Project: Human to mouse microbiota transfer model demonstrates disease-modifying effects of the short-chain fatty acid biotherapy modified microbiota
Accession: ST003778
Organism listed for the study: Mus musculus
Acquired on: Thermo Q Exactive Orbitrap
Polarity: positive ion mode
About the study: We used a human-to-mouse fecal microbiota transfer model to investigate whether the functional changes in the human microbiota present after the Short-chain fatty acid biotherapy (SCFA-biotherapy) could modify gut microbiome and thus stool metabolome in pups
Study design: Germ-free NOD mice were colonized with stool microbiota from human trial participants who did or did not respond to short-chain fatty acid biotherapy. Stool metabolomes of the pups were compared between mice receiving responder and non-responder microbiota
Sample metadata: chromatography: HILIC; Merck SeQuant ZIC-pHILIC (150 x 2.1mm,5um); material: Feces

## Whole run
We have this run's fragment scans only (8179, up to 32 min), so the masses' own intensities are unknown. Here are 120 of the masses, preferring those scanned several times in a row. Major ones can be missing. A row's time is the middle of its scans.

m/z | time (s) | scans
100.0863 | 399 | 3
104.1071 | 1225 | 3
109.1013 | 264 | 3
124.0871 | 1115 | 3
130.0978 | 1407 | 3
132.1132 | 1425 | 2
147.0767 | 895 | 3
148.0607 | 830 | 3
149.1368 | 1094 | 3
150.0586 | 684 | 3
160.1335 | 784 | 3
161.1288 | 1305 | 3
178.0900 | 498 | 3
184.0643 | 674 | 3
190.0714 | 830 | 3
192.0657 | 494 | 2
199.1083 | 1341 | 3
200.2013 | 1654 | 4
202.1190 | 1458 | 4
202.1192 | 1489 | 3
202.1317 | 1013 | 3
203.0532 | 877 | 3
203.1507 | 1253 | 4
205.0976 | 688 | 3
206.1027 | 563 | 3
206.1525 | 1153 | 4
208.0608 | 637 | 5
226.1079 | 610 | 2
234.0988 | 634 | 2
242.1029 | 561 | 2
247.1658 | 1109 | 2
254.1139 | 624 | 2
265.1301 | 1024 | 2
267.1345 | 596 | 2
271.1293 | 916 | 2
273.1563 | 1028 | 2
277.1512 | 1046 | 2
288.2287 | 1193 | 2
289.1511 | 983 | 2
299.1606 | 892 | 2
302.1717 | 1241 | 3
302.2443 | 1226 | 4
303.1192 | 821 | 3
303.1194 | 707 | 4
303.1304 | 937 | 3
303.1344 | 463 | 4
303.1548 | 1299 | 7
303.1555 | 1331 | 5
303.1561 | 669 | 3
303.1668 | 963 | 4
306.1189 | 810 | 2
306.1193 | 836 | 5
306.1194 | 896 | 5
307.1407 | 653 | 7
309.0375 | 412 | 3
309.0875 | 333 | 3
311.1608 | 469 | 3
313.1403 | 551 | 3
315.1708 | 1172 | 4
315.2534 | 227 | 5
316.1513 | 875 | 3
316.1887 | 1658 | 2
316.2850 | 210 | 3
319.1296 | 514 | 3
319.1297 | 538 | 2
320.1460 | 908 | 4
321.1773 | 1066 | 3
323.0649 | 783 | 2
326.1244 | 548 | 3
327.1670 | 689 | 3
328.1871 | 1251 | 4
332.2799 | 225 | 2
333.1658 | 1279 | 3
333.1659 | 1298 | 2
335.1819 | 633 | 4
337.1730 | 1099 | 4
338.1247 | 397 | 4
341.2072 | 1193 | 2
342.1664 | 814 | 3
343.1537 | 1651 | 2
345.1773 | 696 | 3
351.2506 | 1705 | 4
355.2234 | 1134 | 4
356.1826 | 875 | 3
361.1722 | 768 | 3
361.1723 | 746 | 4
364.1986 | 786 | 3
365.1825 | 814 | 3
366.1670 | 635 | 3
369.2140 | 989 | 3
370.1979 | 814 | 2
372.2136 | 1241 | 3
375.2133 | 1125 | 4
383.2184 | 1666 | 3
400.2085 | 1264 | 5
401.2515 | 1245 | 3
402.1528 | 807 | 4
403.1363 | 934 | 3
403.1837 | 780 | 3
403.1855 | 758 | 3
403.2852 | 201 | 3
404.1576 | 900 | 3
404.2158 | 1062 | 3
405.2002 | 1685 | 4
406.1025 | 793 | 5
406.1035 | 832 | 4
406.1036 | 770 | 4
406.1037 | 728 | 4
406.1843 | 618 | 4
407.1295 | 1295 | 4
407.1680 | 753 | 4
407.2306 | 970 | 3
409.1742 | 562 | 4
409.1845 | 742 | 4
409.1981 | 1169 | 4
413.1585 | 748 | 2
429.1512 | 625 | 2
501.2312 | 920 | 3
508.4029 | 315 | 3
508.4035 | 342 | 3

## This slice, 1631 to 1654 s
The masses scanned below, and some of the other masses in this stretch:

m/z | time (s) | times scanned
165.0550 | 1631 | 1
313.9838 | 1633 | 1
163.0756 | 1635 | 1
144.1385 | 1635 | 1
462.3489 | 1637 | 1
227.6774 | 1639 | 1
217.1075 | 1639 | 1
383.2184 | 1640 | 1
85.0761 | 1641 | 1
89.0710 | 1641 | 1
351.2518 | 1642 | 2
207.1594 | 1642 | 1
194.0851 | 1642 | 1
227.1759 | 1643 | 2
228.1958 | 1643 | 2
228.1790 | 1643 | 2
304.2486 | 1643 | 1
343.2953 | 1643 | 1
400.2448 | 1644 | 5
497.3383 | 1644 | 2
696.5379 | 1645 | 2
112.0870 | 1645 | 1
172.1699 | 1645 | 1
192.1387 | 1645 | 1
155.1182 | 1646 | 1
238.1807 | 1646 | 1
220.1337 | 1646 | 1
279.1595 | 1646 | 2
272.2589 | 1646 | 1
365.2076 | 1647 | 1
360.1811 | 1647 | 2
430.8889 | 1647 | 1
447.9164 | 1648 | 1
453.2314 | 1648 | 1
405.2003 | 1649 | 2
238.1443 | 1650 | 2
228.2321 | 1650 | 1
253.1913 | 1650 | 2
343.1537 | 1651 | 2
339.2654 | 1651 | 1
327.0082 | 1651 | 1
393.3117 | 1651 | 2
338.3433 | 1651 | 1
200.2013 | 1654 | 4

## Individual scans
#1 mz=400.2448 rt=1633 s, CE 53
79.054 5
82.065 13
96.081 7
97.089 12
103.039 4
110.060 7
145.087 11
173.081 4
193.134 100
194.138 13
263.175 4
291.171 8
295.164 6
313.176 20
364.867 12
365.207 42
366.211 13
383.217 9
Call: Likely formula C19H30N2O6 ([M+NH4]+, ion C19H34N3O6+). Estimated probability 0.84.
Assigned peaks:
  79.054 = C6H7+
  82.065 = C5H8N+
  96.081 = C6H10N+
  103.039 = C4H7O3+
  110.060 = C6H8NO+
  145.087 = C7H13O3+
  173.081 = C8H13O4+
  193.134 = C11H17N2O+
  263.175 = C15H23N2O2+
  291.171 = C16H23N2O3+
  313.176 = C15H25N2O5+
  365.207 = C19H29N2O5+
  383.217 = C19H31N2O6+

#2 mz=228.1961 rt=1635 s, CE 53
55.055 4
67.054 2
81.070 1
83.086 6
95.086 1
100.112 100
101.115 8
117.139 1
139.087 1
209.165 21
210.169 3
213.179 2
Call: Tentative composition C13H26NO2+. This spectrum alone may not be enough to confirm it. Estimated probability 0.83. The spectrum may be mixed.
Structure candidates for C13H25NO2 [M+H]+, most likely first:
  13-aminotridec-8-enoic acid, NCCCCC=CCCCCCCC(=O)O, p=0.46
  not listed, p=0.54
Assigned peaks:
  83.086 = C6H11+
  100.112 = C6H14N+

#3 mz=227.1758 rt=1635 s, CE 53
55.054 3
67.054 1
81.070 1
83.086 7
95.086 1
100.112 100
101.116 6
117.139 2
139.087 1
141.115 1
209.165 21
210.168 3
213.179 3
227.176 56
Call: The ion is C12H23N2O2+. Estimated probability 1.00.
Assigned peaks:
  83.086 = C6H11+
  100.112 = C6H14N+
  209.165 = C12H21N2O+
  227.176 = precursor

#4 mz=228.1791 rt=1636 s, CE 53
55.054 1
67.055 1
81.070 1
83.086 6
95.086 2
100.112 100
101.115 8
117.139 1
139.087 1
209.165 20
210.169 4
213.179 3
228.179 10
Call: [M+H]+ of C12H22N2O2; best candidate, uncertain: 1,8-diazacyclotetradecane-2,7-dione, O=C1CCCCC(=O)NCCCCCCN1. The selected precursor is its M+1 isotope peak. Estimated probability 0.59.

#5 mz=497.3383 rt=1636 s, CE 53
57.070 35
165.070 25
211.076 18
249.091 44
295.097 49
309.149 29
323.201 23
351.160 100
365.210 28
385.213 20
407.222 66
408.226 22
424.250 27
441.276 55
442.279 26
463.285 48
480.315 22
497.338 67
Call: Neutral losses: C4H8 to 441.276. Tentative formulas, best first: C30H45N2O4+ 0.53. If right, neutral C30H44N2O4, [M+H]+. If C30H45N2O4+: fragment formulas: 441.276 C26H37N2O4+, 424.250 C26H34NO4+, 385.213 C22H29N2O4+, 323.201 C22H27O2+, 309.149 C20H21O3+, 249.091 C17H13O2+, 211.076 C14H11O2+, 165.070 C13H9+, 57.070 C4H9+.

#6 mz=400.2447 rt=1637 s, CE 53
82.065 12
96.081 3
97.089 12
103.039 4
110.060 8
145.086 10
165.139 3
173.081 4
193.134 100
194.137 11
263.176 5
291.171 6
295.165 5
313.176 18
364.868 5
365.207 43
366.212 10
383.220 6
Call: Likely formula C19H30N2O6 ([M+NH4]+, ion C19H34N3O6+). Estimated probability 0.85.
Assigned peaks:
  82.065 = C5H8N+
  110.060 = C6H8NO+
  145.086 = C7H13O3+
  193.134 = C11H17N2O+
  263.176 = C15H23N2O2+
  291.171 = C16H23N2O3+
  295.165 = C15H23N2O4+
  313.176 = C15H25N2O5+
  365.207 = C19H29N2O5+

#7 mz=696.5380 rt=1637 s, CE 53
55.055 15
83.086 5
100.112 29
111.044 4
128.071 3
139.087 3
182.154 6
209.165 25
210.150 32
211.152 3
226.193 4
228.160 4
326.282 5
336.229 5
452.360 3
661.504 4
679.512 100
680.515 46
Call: Tentatively O=C1CCCCC(=O)NCCCCCCNC(=O)CCCCC(=O)NCCCCCCNC(=O)CCCCC(=O)NCCCCCCN1 or a related isomer (C36H66N6O6, [M+NH4]+). Estimated probability 0.51.
Structure candidates for C36H66N6O6 [M+NH4]+, most likely first:
  O=C1CCCCC(=O)NCCCCCCNC(=O)CCCCC(=O)NCCCCCCNC(=O)CCCCC(=O)NCCCCCCN1, p=0.42
  not listed, p=0.58
Assigned peaks:
  55.055 = C4H7+
  83.086 = C6H11+
  100.112 = C6H14N+
  111.044 = C6H7O2+
  182.154 = C11H20NO+
  209.165 = C12H21N2O+
  210.150 = C12H20NO2+
  336.229 = C18H30N3O3+
  679.512 = C36H67N6O6+

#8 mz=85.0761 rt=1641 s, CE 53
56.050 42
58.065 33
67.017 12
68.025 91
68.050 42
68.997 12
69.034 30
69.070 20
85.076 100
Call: Likely formula C4H8N2 ([M+H]+, ion C4H9N2+).

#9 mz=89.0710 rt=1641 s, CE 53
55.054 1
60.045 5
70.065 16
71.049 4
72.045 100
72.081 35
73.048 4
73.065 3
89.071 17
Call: Likely formula C3H8N2O ([M+H]+, ion C3H9N2O+). Estimated probability 1.00.
Structure candidates for C3H8N2O [M+H]+, most likely first:
  beta-alaninamide, NCCC(N)=O, p=0.20
  not listed, p=0.80
Assigned peaks:
  60.045 = C2H6NO+
  72.045 = C3H6NO+
  89.071 = precursor

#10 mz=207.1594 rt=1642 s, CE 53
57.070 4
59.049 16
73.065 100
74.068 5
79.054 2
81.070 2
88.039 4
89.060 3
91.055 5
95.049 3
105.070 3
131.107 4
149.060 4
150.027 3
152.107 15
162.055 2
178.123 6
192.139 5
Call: Likely formula C10H22O4 ([M+H]+, ion C10H23O4+). Estimated probability 0.92.
Structure candidates for C10H22O4 [M+H]+, most likely first:
  COCC(C)OCC(C)OCC(C)O, p=0.24
  2-[2-(2-methoxypropoxy)propoxy]propan-1-ol, COC(C)COC(C)COC(C)CO, p=0.04
  not listed, p=0.72
Assigned peaks:
  59.049 = C3H7O+
  73.065 = C4H9O+
  91.055 = C7H7+
  131.107 = C7H15O2+

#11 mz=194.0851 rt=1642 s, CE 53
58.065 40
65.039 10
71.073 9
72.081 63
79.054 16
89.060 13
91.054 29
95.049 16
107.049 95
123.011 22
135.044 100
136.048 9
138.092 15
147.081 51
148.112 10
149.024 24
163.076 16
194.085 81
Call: Tentative composition C7H16NO3S+. This spectrum alone may not be enough to confirm it. Estimated probability 0.70. The spectrum may be mixed.
Assigned peaks:
  58.065 = C3H8N+
  65.039 = C5H5+
  72.081 = C4H10N+
  79.054 = C6H7+
  89.060 = C4H9O2+
  91.054 = C7H7+
  95.049 = C6H7O+
  107.049 = C7H7O+
  123.011 = C3H7O3S+
  194.085 = precursor

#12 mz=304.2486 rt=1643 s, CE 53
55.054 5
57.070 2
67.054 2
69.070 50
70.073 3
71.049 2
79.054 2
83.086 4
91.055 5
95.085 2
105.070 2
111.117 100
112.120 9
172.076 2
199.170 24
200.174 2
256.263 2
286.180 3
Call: [M+NH4]+ of C16H30O4; probably 2,2,4-Trimethyl-1,3-pentadienol diisobutyrate, CC(C)C(=O)OCC(C)(C)C(OC(=O)C(C)C)C(C)C or a near isomer. Estimated probability 0.85.
Structure candidates for C16H30O4 [M+NH4]+, most likely first:
  2,2,4-Trimethyl-1,3-pentadienol diisobutyrate, CC(C)C(=O)OCC(C)(C)C(OC(=O)C(C)C)C(C)C, p=0.42
  (3-butanoyloxy-2,2,4-trimethylpentyl) butanoate, CCCC(=O)OCC(C)(C)C(OC(=O)CCC)C(C)C, p=0.04
  not listed, p=0.54
Assigned peaks:
  55.054 = C4H7+
  69.070 = C5H9+
  91.055 = C7H7+
  111.117 = C8H15+
  199.170 = C12H23O2+

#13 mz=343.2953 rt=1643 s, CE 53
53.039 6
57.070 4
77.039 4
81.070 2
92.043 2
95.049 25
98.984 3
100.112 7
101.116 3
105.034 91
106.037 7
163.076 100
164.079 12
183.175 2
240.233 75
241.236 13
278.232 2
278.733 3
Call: The ion is C19H39N2O3+. Estimated probability 1.00.
Assigned peaks:
  53.039 = C4H5+
  57.070 = C4H9+
  77.039 = C6H5+
  95.049 = C6H7O+
  100.112 = C6H14N+
  105.034 = C7H5O+
  163.076 = C10H11O2+
  240.233 = C15H30NO+

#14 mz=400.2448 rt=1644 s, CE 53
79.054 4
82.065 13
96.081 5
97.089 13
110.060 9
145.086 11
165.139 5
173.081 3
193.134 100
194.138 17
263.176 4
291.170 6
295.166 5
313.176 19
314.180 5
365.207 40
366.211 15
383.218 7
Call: Likely formula C19H30N2O6 ([M+NH4]+, ion C19H34N3O6+). Estimated probability 0.85.
Assigned peaks:
  79.054 = C6H7+
  82.065 = C5H8N+
  96.081 = C6H10N+
  110.060 = C6H8NO+
  145.086 = C7H13O3+
  165.139 = C10H17N2+
  193.134 = C11H17N2O+
  263.176 = C15H23N2O2+
  291.170 = C16H23N2O3+
  295.166 = C15H23N2O4+
  313.176 = C15H25N2O5+
  365.207 = C19H29N2O5+
  383.218 = C19H31N2O6+

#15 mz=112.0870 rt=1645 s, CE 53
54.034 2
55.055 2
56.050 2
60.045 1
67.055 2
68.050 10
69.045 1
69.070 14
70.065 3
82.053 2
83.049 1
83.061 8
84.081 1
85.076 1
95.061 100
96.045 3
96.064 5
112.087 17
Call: [M+H]+ of C5H9N3; best candidate, uncertain: Histamine, NCCc1c[nH]cn1. Estimated probability 0.59.
Structure candidates for C5H9N3 [M+H]+, most likely first:
  Histamine, NCCc1c[nH]cn1, p=0.59
  not listed, p=0.41
Assigned peaks:
  68.050 = C4H6N+
  83.061 = C4H7N2+
  95.061 = C5H7N2+
  112.087 = precursor

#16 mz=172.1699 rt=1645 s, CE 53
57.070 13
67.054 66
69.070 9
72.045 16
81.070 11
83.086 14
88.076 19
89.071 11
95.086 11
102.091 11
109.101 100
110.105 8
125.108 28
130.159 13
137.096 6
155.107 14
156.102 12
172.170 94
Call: The ion is C10H22NO+. Estimated probability 0.96.
Assigned peaks:
  57.070 = C4H9+
  67.054 = C5H7+
  69.070 = C5H9+
  72.045 = C3H6NO+
  81.070 = C6H9+
  83.086 = C6H11+
  88.076 = C4H10NO+
  95.086 = C7H11+
  102.091 = C5H12NO+
  109.101 = C8H13+
  130.159 = C8H20N+
  172.170 = precursor

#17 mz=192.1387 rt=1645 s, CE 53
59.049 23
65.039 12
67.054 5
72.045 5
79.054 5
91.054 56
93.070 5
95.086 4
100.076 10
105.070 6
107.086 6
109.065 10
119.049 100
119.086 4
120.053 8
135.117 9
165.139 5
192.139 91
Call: [M+H]+ of C12H17NO. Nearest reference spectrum DEET, c1(C(=O)N(CC)CC)cccc(C)c1; the fit is partial, so an isomer is as likely.
Assigned peaks:
  65.039 = C5H5+
  67.054 = C5H7+
  72.045 = C3H6NO+
  91.054 = C7H7+
  100.076 = C5H10NO+
  109.065 = C7H9O+
  119.049 = C8H7O+
  192.139 = precursor

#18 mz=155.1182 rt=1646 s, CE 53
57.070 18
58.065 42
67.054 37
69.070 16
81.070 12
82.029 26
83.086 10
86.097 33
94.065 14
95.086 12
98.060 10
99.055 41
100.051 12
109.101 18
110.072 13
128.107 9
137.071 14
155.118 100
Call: The ion is C8H15N2O+. Estimated probability 0.95.
Assigned peaks:
  57.070 = C4H9+
  58.065 = C3H8N+
  67.054 = C5H7+
  69.070 = C5H9+
  81.070 = C6H9+
  82.029 = C4H4NO+
  83.086 = C6H11+
  86.097 = C5H12N+
  94.065 = C6H8N+
  95.086 = C7H11+
  98.060 = C5H8NO+
  99.055 = C4H7N2O+
  128.107 = C7H14NO+
  155.118 = precursor

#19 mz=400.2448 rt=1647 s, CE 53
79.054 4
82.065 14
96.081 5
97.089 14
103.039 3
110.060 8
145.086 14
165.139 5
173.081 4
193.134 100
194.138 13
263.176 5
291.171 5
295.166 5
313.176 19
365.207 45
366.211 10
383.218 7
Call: Likely formula C19H30N2O6 ([M+NH4]+, ion C19H34N3O6+). Estimated probability 0.85.
Assigned peaks:
  79.054 = C6H7+
  82.065 = C5H8N+
  96.081 = C6H10N+
  110.060 = C6H8NO+
  145.086 = C7H13O3+
  165.139 = C10H17N2+
  193.134 = C11H17N2O+
  263.176 = C15H23N2O2+
  291.171 = C16H23N2O3+
  295.166 = C15H23N2O4+
  313.176 = C15H25N2O5+
  365.207 = C19H29N2O5+
  383.218 = C19H31N2O6+

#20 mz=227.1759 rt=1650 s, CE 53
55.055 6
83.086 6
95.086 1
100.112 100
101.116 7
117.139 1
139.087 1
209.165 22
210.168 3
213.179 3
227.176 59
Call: The ion is C12H23N2O2+. Estimated probability 1.00.
Assigned peaks:
  55.055 = C4H7+
  83.086 = C6H11+
  100.112 = C6H14N+
  209.165 = C12H21N2O+
  227.176 = precursor

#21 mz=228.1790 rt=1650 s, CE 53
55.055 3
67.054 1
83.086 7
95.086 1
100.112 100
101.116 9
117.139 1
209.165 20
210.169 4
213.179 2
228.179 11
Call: [M+H]+ of C12H22N2O2; best candidate, uncertain: 1,8-diazacyclotetradecane-2,7-dione, O=C1CCCCC(=O)NCCCCCCN1. The selected precursor is its M+1 isotope peak. Estimated probability 0.59.

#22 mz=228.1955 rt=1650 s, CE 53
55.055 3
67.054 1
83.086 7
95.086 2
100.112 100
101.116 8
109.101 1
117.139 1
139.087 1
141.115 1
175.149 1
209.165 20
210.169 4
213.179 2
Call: Small ions: 100.112 C6H14N+, 83.086 C6H11+. Tentative formulas, best first: C13H26NO2+ 0.20. The spectrum may be mixed.

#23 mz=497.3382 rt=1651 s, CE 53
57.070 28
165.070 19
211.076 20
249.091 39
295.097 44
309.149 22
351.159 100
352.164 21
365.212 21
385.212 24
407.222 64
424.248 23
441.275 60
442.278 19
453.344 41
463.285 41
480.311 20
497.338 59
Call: Neutral losses: NH3 to 480.311, C4H8 to 441.275. Small ions: 57.070 C4H9+. Tentative formulas, best first: C30H45N2O4+ 0.39.

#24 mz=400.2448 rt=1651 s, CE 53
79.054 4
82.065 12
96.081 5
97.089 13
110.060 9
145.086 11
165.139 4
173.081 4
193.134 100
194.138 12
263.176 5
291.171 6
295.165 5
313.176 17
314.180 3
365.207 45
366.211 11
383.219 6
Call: Likely formula C19H30N2O6 ([M+NH4]+, ion C19H34N3O6+). Estimated probability 0.85.
Assigned peaks:
  82.065 = C5H8N+
  96.081 = C6H10N+
  110.060 = C6H8NO+
  145.086 = C7H13O3+
  193.134 = C11H17N2O+
  263.176 = C15H23N2O2+
  291.171 = C16H23N2O3+
  295.165 = C15H23N2O4+
  313.176 = C15H25N2O5+
  365.207 = C19H29N2O5+
  383.219 = C19H31N2O6+

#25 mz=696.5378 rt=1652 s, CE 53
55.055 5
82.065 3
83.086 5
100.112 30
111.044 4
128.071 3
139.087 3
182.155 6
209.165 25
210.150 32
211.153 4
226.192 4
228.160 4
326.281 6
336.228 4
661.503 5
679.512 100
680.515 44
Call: Tentatively O=C1CCCCC(=O)NCCCCCCNC(=O)CCCCC(=O)NCCCCCCNC(=O)CCCCC(=O)NCCCCCCN1 or a related isomer (C36H66N6O6, [M+NH4]+). Estimated probability 0.51.
Structure candidates for C36H66N6O6 [M+NH4]+, most likely first:
  O=C1CCCCC(=O)NCCCCCCNC(=O)CCCCC(=O)NCCCCCCNC(=O)CCCCC(=O)NCCCCCCN1, p=0.42
  not listed, p=0.58
Assigned peaks:
  55.055 = C4H7+
  83.086 = C6H11+
  100.112 = C6H14N+
  111.044 = C6H7O2+
  182.155 = C11H20NO+
  209.165 = C12H21N2O+
  210.150 = C12H20NO2+
  226.192 = C12H24N3O+
  326.281 = C18H36N3O2+
  336.228 = C18H30N3O3+
  661.503 = C36H65N6O5+
  679.512 = C36H67N6O6+

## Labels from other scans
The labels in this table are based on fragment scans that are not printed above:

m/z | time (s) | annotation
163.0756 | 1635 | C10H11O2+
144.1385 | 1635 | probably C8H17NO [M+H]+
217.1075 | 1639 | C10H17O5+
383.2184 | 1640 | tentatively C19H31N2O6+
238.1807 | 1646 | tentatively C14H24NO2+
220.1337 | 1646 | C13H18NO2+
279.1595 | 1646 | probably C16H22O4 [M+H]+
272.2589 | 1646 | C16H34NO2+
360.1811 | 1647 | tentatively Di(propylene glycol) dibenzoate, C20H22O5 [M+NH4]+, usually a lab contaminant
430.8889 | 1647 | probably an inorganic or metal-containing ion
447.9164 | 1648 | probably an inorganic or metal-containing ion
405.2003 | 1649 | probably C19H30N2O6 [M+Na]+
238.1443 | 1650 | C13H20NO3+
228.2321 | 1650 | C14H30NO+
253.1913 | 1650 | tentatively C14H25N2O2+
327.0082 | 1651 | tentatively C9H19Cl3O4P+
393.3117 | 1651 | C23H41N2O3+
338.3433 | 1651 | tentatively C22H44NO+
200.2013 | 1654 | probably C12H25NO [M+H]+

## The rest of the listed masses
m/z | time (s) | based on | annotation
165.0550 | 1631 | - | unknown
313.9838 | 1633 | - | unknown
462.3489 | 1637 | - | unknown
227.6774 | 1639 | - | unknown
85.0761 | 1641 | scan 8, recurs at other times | probably C4H8N2 [M+H]+ (perhaps background, or a peak's tail)
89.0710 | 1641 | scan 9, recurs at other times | probably C3H8N2O [M+H]+ (perhaps background, or a peak's tail)
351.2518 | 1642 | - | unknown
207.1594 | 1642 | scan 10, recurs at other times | probably C10H22O4 [M+H]+ (perhaps background, or a peak's tail)
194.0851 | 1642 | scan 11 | tentatively C7H16NO3S+ (the spectrum may be mixed)
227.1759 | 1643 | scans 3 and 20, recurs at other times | C12H23N2O2+ (perhaps background, or a peak's tail)
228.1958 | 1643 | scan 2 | tentatively C13H26NO2+ (the spectrum may be mixed)
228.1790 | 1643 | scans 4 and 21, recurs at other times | perhaps an isotope peak of C12H23N2O2+ (perhaps background, or a peak's tail)
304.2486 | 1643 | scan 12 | likely 2,2,4-Trimethyl-1,3-pentadienol diisobutyrate or an isomer, C16H30O4 [M+NH4]+, usually a lab contaminant
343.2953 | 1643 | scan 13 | C19H39N2O3+
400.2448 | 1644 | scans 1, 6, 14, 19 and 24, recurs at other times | probably C19H30N2O6 [M+NH4]+ (perhaps background, or a peak's tail)
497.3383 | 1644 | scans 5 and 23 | unknown
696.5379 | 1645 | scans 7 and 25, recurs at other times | tentatively O=C1CCCCC(=O)NCCCCCCNC(=O)CCCCC(=O)NCCCCCCNC(=O)CCCCC(=O)NCCCCCCN1 or an isomer, C36H66N6O6 [M+NH4]+, usually a lab contaminant (perhaps background, or a peak's tail)
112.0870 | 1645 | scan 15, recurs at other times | tentatively Histamine, C5H9N3 [M+H]+ (perhaps background, or a peak's tail)
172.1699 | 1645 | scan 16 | C10H22NO+
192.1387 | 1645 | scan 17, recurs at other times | tentatively DEET or an isomer, C12H17NO [M+H]+ (perhaps background, or a peak's tail)
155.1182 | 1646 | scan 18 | C8H15N2O+
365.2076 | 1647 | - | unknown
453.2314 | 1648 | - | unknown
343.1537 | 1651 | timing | probably [M+H]+ of the molecule that gives 360.1811 (tentatively Di(propylene glycol) dibenzoate), usually a lab contaminant
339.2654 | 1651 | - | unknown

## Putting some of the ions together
- At 1647 s, 2 masses probably come from one molecule, tentatively Di(propylene glycol) dibenzoate (C20H22O5), usually a lab contaminant: 360.1811 [M+NH4]+ and 343.1537 [M+H]+.